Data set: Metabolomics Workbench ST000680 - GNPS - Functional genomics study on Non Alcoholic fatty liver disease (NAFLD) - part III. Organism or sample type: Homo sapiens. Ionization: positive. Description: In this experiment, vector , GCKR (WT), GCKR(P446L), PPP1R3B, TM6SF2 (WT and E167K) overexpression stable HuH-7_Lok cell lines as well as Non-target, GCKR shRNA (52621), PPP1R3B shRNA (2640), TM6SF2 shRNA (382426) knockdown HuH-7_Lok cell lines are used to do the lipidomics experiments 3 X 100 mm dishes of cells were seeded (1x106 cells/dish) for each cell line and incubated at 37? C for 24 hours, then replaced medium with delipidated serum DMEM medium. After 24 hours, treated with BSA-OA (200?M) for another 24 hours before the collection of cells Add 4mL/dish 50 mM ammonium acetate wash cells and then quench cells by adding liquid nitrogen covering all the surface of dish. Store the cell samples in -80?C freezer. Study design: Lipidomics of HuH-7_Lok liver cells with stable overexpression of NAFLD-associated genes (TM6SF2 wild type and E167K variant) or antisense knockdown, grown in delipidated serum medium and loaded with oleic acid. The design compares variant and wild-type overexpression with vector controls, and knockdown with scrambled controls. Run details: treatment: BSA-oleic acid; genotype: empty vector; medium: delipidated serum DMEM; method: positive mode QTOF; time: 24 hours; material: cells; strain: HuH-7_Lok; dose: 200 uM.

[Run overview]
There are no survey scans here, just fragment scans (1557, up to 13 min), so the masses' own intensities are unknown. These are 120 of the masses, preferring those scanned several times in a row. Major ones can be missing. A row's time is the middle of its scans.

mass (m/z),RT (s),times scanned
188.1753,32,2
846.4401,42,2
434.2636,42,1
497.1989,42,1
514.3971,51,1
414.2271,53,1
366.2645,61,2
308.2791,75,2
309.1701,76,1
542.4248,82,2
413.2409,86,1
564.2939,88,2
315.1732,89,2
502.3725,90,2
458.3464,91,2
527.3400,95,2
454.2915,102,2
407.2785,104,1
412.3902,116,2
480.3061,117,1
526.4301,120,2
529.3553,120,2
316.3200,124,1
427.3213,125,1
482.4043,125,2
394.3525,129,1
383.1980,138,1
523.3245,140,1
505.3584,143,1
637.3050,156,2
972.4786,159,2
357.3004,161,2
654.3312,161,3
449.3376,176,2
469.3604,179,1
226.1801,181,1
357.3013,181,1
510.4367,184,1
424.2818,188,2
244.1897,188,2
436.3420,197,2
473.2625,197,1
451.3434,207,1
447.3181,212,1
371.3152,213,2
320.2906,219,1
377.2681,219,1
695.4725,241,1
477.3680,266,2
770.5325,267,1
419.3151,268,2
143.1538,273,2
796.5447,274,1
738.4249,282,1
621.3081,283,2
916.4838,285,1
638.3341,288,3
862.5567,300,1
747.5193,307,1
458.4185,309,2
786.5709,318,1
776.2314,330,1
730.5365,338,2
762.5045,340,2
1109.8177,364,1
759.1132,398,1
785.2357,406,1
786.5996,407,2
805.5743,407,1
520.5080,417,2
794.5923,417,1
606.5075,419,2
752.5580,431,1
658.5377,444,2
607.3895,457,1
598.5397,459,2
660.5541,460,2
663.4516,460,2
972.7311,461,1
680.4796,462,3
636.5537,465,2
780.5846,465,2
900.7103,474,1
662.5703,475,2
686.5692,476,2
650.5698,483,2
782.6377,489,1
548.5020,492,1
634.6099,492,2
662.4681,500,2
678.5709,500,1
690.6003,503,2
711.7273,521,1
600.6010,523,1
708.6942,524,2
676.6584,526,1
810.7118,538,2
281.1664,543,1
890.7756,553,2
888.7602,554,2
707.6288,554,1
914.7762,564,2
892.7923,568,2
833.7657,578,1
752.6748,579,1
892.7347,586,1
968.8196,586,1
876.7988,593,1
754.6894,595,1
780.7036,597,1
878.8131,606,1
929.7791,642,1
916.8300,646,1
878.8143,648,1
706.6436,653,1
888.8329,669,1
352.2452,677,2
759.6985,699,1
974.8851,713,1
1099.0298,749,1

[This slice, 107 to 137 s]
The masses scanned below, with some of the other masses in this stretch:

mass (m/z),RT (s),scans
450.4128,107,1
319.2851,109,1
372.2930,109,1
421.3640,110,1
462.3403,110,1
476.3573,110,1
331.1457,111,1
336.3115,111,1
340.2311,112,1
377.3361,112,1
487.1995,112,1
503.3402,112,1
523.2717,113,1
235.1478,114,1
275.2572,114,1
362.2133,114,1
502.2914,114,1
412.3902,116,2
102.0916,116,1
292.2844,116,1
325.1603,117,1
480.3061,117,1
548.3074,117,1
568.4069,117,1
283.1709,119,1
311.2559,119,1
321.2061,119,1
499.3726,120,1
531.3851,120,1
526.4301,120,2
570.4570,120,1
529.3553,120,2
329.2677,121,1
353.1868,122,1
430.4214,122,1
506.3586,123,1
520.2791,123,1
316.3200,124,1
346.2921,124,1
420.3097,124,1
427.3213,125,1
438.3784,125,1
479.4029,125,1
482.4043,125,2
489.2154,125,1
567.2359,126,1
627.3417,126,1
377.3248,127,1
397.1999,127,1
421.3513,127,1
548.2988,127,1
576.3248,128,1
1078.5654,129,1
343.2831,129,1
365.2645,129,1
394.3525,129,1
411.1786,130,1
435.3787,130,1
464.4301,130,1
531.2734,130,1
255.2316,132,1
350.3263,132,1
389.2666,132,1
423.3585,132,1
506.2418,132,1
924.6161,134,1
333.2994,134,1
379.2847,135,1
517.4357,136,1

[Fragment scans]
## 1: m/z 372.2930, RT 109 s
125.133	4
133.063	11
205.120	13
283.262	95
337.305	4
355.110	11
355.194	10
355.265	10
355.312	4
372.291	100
Candidate ion formulas, none certain: C21H42NO2S+ 0.27.

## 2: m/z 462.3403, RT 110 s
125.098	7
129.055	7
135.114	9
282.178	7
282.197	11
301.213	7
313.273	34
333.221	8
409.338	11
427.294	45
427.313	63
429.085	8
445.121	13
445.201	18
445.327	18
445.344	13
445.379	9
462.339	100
Fragments with one fitting formula: 129.055 C6H9O3+.

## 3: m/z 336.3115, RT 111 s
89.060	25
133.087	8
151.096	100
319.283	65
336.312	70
[M+NH4]+ of C18H38O4; a weak lead is Triethylene Glycol Monododecyl Ether, CCCCCCCCCCCCOCCOCCOCCO or something close to it. Likely class: Organooxygen compounds.
Assigned peaks: m/z 151.096 C6H15O4+ (loss of C12H27N); m/z 319.283 C18H39O4+ (loss of NH3); m/z 336.312 precursor

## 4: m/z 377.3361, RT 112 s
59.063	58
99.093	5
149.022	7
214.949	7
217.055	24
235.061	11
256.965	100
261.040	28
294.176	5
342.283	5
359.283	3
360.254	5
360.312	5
Ion formula C20H45N2O4+; adduct and structure open. This ion alone may not settle the call.

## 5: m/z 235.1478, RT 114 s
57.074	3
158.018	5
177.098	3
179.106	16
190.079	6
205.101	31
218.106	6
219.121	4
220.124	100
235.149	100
Candidate ion formulas, none certain: C18H19+ 0.88.

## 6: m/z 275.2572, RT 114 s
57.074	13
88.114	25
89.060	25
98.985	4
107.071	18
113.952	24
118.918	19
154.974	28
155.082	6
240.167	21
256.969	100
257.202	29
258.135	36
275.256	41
Best ion formula, uncertain: C16H35O3+. This ion alone may not settle the call.

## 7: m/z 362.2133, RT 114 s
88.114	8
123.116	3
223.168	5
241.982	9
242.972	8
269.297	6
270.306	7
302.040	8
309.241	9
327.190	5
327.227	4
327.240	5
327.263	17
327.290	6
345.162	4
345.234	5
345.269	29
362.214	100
Best ion formula, uncertain: C19H33NNaO2S+. This ion alone may not settle the call.

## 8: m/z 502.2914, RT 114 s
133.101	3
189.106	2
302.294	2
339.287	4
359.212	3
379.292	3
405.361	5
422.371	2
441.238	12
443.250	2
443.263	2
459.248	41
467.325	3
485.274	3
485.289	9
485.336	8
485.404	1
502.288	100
A weak lead: LPE 18:1, C23H46NO7P, [M+Na]+. A better scan would help confirm this.
Assigned peaks: m/z 133.101 C10H13+; m/z 339.287 C19H40NaO3+ (loss of C4H6NO4P); m/z 441.238 C21H39NaO6P+ (loss of C2H7NO); m/z 443.250 C21H41NaO6P+ (loss of C2H5NO); m/z 459.248 C21H41NaO7P+ (loss of C2H5N); m/z 502.288 precursor

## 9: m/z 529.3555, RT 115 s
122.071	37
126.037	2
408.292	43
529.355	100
Likely formula C30H49N4O2S ([M]+, ion C30H49N4O2S+). Likely class: Diazines.
Chance of each structure for C30H49N4O2S [M]+: CCCCCCCCC=CCCCCCCCC(=O)OCCc1sc[n+](Cc2cnc(C)nc2N)c1C (in silico): 0.14; not listed: 0.86
Assigned peaks: m/z 122.071 C6H8N3+; m/z 126.037 C6H8NS+; m/z 408.292 C24H42NO2S+ (loss of C6H7N3); m/z 529.355 precursor

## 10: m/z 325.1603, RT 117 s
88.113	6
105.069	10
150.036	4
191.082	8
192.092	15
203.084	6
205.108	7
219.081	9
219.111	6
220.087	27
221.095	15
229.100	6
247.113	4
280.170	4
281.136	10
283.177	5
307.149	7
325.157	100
Neutral losses: H2O to 307.149, C6H6 to 247.113.

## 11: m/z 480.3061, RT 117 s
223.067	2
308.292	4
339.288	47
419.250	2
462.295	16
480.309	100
Comes out with scan 8, and the two masses fit one molecule, C23H46NO7P, as [M+Na]+ there and [M+H]+ here. [M+H]+ of LPE 18:1, C23H46NO7P (rule-based lipid annotation).
Assigned peaks: m/z 339.288 C21H39O3+ (loss of C2H8NO4P); m/z 462.295 C23H45NO6P+ (loss of H2O); m/z 480.309 precursor

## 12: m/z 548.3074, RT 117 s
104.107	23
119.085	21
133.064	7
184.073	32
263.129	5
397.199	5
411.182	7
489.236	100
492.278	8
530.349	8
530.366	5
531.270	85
Neutral losses: C3H9N to 489.236. Fragments with one fitting formula: 119.085 C9H11+, 104.107 C5H14NO+. Possible markers: 104.107 (choline).

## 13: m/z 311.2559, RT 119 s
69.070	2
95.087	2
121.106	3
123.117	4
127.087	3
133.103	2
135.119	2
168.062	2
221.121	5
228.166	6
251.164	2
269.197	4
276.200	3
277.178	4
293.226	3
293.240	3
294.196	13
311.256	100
Best ion formula, uncertain: C19H35O3+. The call may need more than this one scan.

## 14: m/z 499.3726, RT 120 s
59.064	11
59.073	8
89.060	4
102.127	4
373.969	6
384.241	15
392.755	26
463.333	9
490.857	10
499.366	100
Fragments with one fitting formula: 102.127 C6H16N+, 89.060 C4H9O2+. Possible markers: 89.060 (polyethylene glycol unit).

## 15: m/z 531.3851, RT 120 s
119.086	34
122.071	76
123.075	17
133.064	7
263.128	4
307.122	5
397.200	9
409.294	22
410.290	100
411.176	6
Fragments with one fitting formula: 122.071 C6H8N3+, 119.086 C9H11+.

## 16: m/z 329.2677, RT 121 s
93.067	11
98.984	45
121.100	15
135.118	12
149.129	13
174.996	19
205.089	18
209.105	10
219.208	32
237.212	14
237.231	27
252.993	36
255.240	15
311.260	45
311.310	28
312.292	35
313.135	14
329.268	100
A weak lead: MG 16:1, C19H36O4, [M+H]+.

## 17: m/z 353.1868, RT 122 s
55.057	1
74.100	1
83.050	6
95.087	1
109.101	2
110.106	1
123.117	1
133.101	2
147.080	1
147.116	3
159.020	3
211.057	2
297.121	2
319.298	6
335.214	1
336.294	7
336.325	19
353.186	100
Fragments with one fitting formula: 147.116 C11H15+, 133.101 C10H13+, 123.117 C9H15+, 109.101 C8H13+.

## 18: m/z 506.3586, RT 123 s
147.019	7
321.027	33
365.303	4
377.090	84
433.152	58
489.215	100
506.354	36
Best ion formula, uncertain: C26H53NO6P+. Much of the strong signal is not assigned to this ion.

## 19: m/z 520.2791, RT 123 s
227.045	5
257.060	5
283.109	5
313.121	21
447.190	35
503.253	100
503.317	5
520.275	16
Neutral losses: NH3 to 503.253. Candidate ion formulas, none certain: C30H38N3O5+ 0.71; C28H37F3N3O3+ 0.12. If C30H38N3O5+: fragments: 503.253 C30H35N2O5+, 447.190 C26H27N2O5+, 227.045 C12H7N2O3+.

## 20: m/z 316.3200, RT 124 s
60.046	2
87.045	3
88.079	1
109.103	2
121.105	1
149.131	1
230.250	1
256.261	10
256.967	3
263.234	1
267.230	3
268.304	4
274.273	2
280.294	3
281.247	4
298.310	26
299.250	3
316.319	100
Neutral losses: H2O to 298.310. Fragments with one fitting formula: 87.045 C4H7O2+.

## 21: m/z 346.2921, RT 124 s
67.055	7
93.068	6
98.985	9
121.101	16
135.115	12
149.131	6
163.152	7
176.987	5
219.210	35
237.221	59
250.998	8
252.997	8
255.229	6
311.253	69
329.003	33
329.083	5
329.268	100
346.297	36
Appears at about the same time as scan 16, and together they fit one molecule, C19H36O4, as [M+H]+ there and [M+NH4]+ here. From this scan alone: Fragments with one fitting formula: 121.101 C9H13+, 67.055 C5H7+.

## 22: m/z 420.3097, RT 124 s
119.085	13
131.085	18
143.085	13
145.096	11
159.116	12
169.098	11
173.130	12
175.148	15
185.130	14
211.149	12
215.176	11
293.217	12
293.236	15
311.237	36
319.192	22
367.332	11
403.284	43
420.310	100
Best ion formula, uncertain: C25H42NO4+.
Assigned peaks: m/z 119.085 C9H11+; m/z 131.085 C10H11+; m/z 143.085 C11H11+; m/z 159.116 C12H15+; m/z 175.148 C13H19+; m/z 211.149 C16H19+; m/z 293.236 C18H31NO2+•; m/z 311.237 C22H31O+; m/z 319.192 C19H27O4+ (loss of C6H15N); m/z 403.284 C25H39O4+ (loss of NH3); m/z 420.310 precursor

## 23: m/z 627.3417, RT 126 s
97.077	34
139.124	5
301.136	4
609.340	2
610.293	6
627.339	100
Fragments with one fitting formula: 139.124 C8H15N2+, 97.077 C5H9N2+.

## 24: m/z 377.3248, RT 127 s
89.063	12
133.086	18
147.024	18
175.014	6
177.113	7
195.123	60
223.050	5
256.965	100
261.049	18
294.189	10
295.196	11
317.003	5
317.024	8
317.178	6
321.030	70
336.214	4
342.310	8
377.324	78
Best ion formula, uncertain: C21H45O5+.

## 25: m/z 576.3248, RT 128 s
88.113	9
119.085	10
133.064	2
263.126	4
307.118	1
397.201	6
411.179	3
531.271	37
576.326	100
Fragments with one fitting formula: 119.085 C9H11+. Candidate ion formulas, none certain: C26H52NNaO9P+ 0.17.

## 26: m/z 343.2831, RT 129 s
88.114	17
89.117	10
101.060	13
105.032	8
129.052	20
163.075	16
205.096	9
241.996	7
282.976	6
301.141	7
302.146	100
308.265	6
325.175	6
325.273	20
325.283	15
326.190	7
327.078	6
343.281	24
Best ion formula, uncertain: C20H39O4+.

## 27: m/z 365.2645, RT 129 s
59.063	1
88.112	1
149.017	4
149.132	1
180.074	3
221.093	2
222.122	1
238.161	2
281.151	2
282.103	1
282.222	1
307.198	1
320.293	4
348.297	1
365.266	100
Fragments with one fitting formula: 149.132 C11H17+, 88.112 C5H14N+.

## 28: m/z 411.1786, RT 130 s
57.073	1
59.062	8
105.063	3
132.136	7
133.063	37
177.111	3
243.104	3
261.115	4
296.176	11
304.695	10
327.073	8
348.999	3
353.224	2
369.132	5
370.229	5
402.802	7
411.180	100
Neutral losses: C3H6 to 369.132. Candidate ion formulas, none certain: C20H28KN4O3+ 0.51. The first would be C20H28N4O3 as [M+K]+.

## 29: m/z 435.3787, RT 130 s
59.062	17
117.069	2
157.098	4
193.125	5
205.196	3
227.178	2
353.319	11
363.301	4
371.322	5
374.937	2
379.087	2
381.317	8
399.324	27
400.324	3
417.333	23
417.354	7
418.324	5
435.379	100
Ion formula C23H51N2O5+; adduct and structure open. This ion alone may not settle the call.

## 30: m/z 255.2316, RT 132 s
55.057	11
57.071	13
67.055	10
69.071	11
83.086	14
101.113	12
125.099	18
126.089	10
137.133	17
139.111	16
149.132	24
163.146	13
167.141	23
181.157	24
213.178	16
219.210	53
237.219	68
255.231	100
Ion formula C16H31O2+; adduct and structure open. A better scan would help confirm this.

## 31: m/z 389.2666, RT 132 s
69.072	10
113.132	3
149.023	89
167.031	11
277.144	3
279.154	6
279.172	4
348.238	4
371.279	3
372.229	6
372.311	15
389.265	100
Candidate ion formulas, none certain: C24H37O4+ 0.17.

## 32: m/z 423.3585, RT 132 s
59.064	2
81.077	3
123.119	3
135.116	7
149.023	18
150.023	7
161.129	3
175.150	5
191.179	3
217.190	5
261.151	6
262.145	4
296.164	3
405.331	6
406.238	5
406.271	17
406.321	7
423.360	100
No confident match or formula.

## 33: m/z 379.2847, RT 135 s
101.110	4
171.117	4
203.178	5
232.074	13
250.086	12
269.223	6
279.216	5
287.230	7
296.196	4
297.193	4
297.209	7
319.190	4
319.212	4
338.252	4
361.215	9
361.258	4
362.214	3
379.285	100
Fragments with one fitting formula: 171.117 C13H15+.

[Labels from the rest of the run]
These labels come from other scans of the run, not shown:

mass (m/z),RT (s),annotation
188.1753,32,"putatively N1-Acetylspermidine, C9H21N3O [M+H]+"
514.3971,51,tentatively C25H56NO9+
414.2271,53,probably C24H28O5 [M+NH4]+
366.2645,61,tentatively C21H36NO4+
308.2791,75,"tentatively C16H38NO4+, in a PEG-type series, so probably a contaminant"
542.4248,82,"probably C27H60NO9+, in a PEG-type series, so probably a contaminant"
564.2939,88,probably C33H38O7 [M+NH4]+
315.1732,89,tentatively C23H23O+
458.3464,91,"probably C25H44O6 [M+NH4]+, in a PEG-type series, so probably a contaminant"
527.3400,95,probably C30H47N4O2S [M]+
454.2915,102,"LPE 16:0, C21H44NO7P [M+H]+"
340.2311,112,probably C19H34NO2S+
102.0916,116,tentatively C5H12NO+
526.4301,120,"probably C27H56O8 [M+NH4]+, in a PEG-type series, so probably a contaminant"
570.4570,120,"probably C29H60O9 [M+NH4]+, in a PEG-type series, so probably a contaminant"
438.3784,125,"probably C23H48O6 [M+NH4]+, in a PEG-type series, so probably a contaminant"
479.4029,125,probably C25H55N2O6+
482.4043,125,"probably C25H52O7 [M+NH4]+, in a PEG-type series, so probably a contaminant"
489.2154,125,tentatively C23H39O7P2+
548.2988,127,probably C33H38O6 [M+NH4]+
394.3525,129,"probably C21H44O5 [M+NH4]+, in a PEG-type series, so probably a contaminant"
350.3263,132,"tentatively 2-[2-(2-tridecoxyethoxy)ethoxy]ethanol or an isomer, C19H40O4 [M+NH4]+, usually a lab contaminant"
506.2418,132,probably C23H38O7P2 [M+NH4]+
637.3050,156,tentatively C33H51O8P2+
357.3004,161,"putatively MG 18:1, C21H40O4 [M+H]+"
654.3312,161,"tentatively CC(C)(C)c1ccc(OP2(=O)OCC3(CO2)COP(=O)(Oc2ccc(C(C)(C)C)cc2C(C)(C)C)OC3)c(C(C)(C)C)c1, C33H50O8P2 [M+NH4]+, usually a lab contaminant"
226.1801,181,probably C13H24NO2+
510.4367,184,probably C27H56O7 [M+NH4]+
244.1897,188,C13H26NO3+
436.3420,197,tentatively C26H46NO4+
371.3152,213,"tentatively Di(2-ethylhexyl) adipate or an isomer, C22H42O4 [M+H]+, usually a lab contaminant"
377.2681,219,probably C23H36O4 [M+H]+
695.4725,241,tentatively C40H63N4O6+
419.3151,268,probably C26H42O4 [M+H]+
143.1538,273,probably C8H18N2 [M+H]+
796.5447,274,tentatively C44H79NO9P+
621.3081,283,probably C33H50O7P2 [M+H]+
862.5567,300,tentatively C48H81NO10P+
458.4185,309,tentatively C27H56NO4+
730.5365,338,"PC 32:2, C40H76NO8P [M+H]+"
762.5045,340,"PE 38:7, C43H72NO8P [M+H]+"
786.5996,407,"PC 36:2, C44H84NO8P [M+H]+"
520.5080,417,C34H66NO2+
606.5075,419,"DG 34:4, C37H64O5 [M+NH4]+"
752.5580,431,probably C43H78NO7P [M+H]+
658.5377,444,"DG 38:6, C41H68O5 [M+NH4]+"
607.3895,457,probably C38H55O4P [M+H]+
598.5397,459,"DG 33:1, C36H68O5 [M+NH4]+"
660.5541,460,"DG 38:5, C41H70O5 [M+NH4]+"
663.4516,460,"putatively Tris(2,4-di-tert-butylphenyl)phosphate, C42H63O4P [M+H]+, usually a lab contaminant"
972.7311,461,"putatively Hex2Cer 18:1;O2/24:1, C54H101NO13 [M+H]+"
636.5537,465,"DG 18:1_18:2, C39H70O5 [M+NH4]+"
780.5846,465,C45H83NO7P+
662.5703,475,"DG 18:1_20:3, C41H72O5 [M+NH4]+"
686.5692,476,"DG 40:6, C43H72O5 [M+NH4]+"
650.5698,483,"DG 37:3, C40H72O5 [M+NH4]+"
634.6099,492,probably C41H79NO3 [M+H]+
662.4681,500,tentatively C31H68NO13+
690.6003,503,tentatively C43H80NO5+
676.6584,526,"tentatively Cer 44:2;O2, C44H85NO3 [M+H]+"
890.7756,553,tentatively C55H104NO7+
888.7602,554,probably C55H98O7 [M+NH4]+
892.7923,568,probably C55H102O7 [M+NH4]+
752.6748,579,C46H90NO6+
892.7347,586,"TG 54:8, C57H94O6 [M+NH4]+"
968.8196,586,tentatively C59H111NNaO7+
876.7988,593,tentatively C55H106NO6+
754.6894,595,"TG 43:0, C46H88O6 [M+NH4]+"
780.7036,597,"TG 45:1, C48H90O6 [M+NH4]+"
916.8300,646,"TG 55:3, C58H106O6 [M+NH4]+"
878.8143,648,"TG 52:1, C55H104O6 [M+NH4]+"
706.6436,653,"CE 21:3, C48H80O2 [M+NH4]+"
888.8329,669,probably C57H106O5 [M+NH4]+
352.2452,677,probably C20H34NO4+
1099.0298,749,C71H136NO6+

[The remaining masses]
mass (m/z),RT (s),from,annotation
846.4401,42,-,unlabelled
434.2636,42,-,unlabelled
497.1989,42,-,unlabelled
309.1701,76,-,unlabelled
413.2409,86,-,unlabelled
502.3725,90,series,"likely a PEG-type polymer or detergent, in a series 44.026 Da apart in neutral mass"
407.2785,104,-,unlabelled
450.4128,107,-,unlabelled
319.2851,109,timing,"probably [M+H]+ of the molecule that gives 336.3115 (tentatively Triethylene Glycol Monododecyl Ether or an isomer), usually a lab contaminant"
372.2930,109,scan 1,unlabelled
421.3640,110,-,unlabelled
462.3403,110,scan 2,unlabelled
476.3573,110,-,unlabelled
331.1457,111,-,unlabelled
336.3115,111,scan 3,"tentatively Triethylene Glycol Monododecyl Ether or an isomer, C18H38O4 [M+NH4]+, usually a lab contaminant"
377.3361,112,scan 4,probably C20H45N2O4+
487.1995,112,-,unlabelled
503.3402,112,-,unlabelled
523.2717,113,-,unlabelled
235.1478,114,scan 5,unlabelled
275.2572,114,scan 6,tentatively C16H35O3+
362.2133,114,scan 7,tentatively C19H33NNaO2S+
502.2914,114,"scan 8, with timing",probably [M+Na]+ of the molecule that gives 480.3061 (LPE 18:1)
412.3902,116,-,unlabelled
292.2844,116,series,"likely a PEG-type polymer or detergent, in a series 44.026 Da apart in neutral mass"
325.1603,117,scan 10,unlabelled
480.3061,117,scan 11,"LPE 18:1, C23H46NO7P [M+H]+"
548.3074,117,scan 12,unlabelled
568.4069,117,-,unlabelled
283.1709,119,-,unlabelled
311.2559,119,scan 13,tentatively C19H35O3+
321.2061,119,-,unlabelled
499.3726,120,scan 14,unlabelled
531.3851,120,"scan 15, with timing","probably [M+Na]+ of the molecule that gives 526.4301 (C27H56O8), in a PEG-type series, so probably a contaminant"
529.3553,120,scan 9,probably C30H49N4O2S [M]+
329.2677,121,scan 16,"tentatively MG 16:1, C19H36O4 [M+H]+"
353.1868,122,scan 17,unlabelled
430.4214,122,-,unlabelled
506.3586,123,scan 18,tentatively C26H53NO6P+ (the spectrum may be mixed)
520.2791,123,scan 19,unlabelled
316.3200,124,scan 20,unlabelled
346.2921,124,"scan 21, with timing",probably [M+NH4]+ of the molecule that gives 329.2677 (tentatively MG 16:1)
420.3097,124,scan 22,tentatively C25H42NO4+
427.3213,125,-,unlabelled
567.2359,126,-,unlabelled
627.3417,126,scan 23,unlabelled
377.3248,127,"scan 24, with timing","probably [M+H]+ of the molecule that gives 394.3525 (C21H44O5), in a PEG-type series, so probably a contaminant"
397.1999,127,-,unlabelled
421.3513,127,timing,"probably [M+H]+ of the molecule that gives 438.3784 (C23H48O6), in a PEG-type series, so probably a contaminant"
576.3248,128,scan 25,unlabelled
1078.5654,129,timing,probably [2M+NH4]+ of the molecule that gives 548.2988 (C33H38O6)
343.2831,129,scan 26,tentatively C20H39O4+
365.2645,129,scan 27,unlabelled
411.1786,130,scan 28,unlabelled
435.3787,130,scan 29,probably C23H51N2O5+
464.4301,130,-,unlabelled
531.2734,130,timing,probably [M+H]+ of the molecule that gives 548.2988 (C33H38O6)
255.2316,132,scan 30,probably C16H31O2+
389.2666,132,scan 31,unlabelled
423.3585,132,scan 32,unlabelled
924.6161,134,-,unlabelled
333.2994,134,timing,"probably [M+H]+ of the molecule that gives 350.3263 (tentatively 2-[2-(2-tridecoxyethoxy)ethoxy]ethanol or an isomer), usually a lab contaminant"
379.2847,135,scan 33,unlabelled
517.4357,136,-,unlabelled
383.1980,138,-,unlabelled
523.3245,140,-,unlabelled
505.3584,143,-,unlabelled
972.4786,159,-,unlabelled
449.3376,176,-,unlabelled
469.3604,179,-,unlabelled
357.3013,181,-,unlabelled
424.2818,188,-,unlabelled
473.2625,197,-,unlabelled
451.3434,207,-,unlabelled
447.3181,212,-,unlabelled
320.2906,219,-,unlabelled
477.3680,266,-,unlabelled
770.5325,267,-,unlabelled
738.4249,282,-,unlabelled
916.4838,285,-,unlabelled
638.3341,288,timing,probably [M+NH4]+ of the molecule that gives 621.3081 (C33H50O7P2)
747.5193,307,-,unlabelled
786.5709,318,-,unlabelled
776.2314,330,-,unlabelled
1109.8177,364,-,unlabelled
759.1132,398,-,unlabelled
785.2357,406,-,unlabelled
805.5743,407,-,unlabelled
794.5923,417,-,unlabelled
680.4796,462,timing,"probably [M+NH4]+ of the molecule that gives 663.4516 (putatively Tris(2,4-di-tert-butylphenyl)phosphate), usually a lab contaminant"
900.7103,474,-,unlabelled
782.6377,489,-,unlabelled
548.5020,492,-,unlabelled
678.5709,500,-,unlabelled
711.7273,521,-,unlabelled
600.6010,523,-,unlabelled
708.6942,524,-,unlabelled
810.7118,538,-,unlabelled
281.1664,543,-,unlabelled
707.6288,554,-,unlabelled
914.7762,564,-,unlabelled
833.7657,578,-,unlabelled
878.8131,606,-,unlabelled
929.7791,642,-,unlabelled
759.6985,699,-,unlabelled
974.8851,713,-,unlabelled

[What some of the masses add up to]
- At 111 s, 2 masses probably come from one molecule, tentatively Triethylene Glycol Monododecyl Ether or an isomer (C18H38O4), usually a lab contaminant: 336.3115 [M+NH4]+ and 319.2851 [M+H]+.
- At 117 s, 2 masses probably come from one molecule, LPE 18:1 (C23H46NO7P): 480.3061 [M+H]+ and 502.2914 [M+Na]+.
- At 120 s, 2 masses probably come from one molecule, C27H56O8, in a PEG-type series, so probably a contaminant: 526.4301 [M+NH4]+ and 531.3851 [M+Na]+.
- At 121 s, 2 masses probably come from one molecule, tentatively MG 16:1 (C19H36O4): 329.2677 [M+H]+ and 346.2921 [M+NH4]+.
- At 125 s, 2 masses probably come from one molecule, C23H48O6, in a PEG-type series, so probably a contaminant: 438.3784 [M+NH4]+ and 421.3513 [M+H]+.
- At 127 s, 3 masses probably come from one molecule, C33H38O6: 548.2988 [M+NH4]+, 531.2734 [M+H]+ and 1078.5654 [2M+NH4]+.
- At 129 s, 2 masses probably come from one molecule, C21H44O5, in a PEG-type series, so probably a contaminant: 394.3525 [M+NH4]+ and 377.3248 [M+H]+.
- At 132 s, 2 masses probably come from one molecule, tentatively 2-[2-(2-tridecoxyethoxy)ethoxy]ethanol or an isomer (C19H40O4), usually a lab contaminant: 350.3263 [M+NH4]+ and 333.2994 [M+H]+.
- At 283 s, 2 masses probably come from one molecule, C33H50O7P2: 621.3081 [M+H]+ and 638.3341 [M+NH4]+.
- At 460 s, 2 masses probably come from one molecule, putatively Tris(2,4-di-tert-butylphenyl)phosphate (C42H63O4P), usually a lab contaminant: 663.4516 [M+H]+ and 680.4796 [M+NH4]+.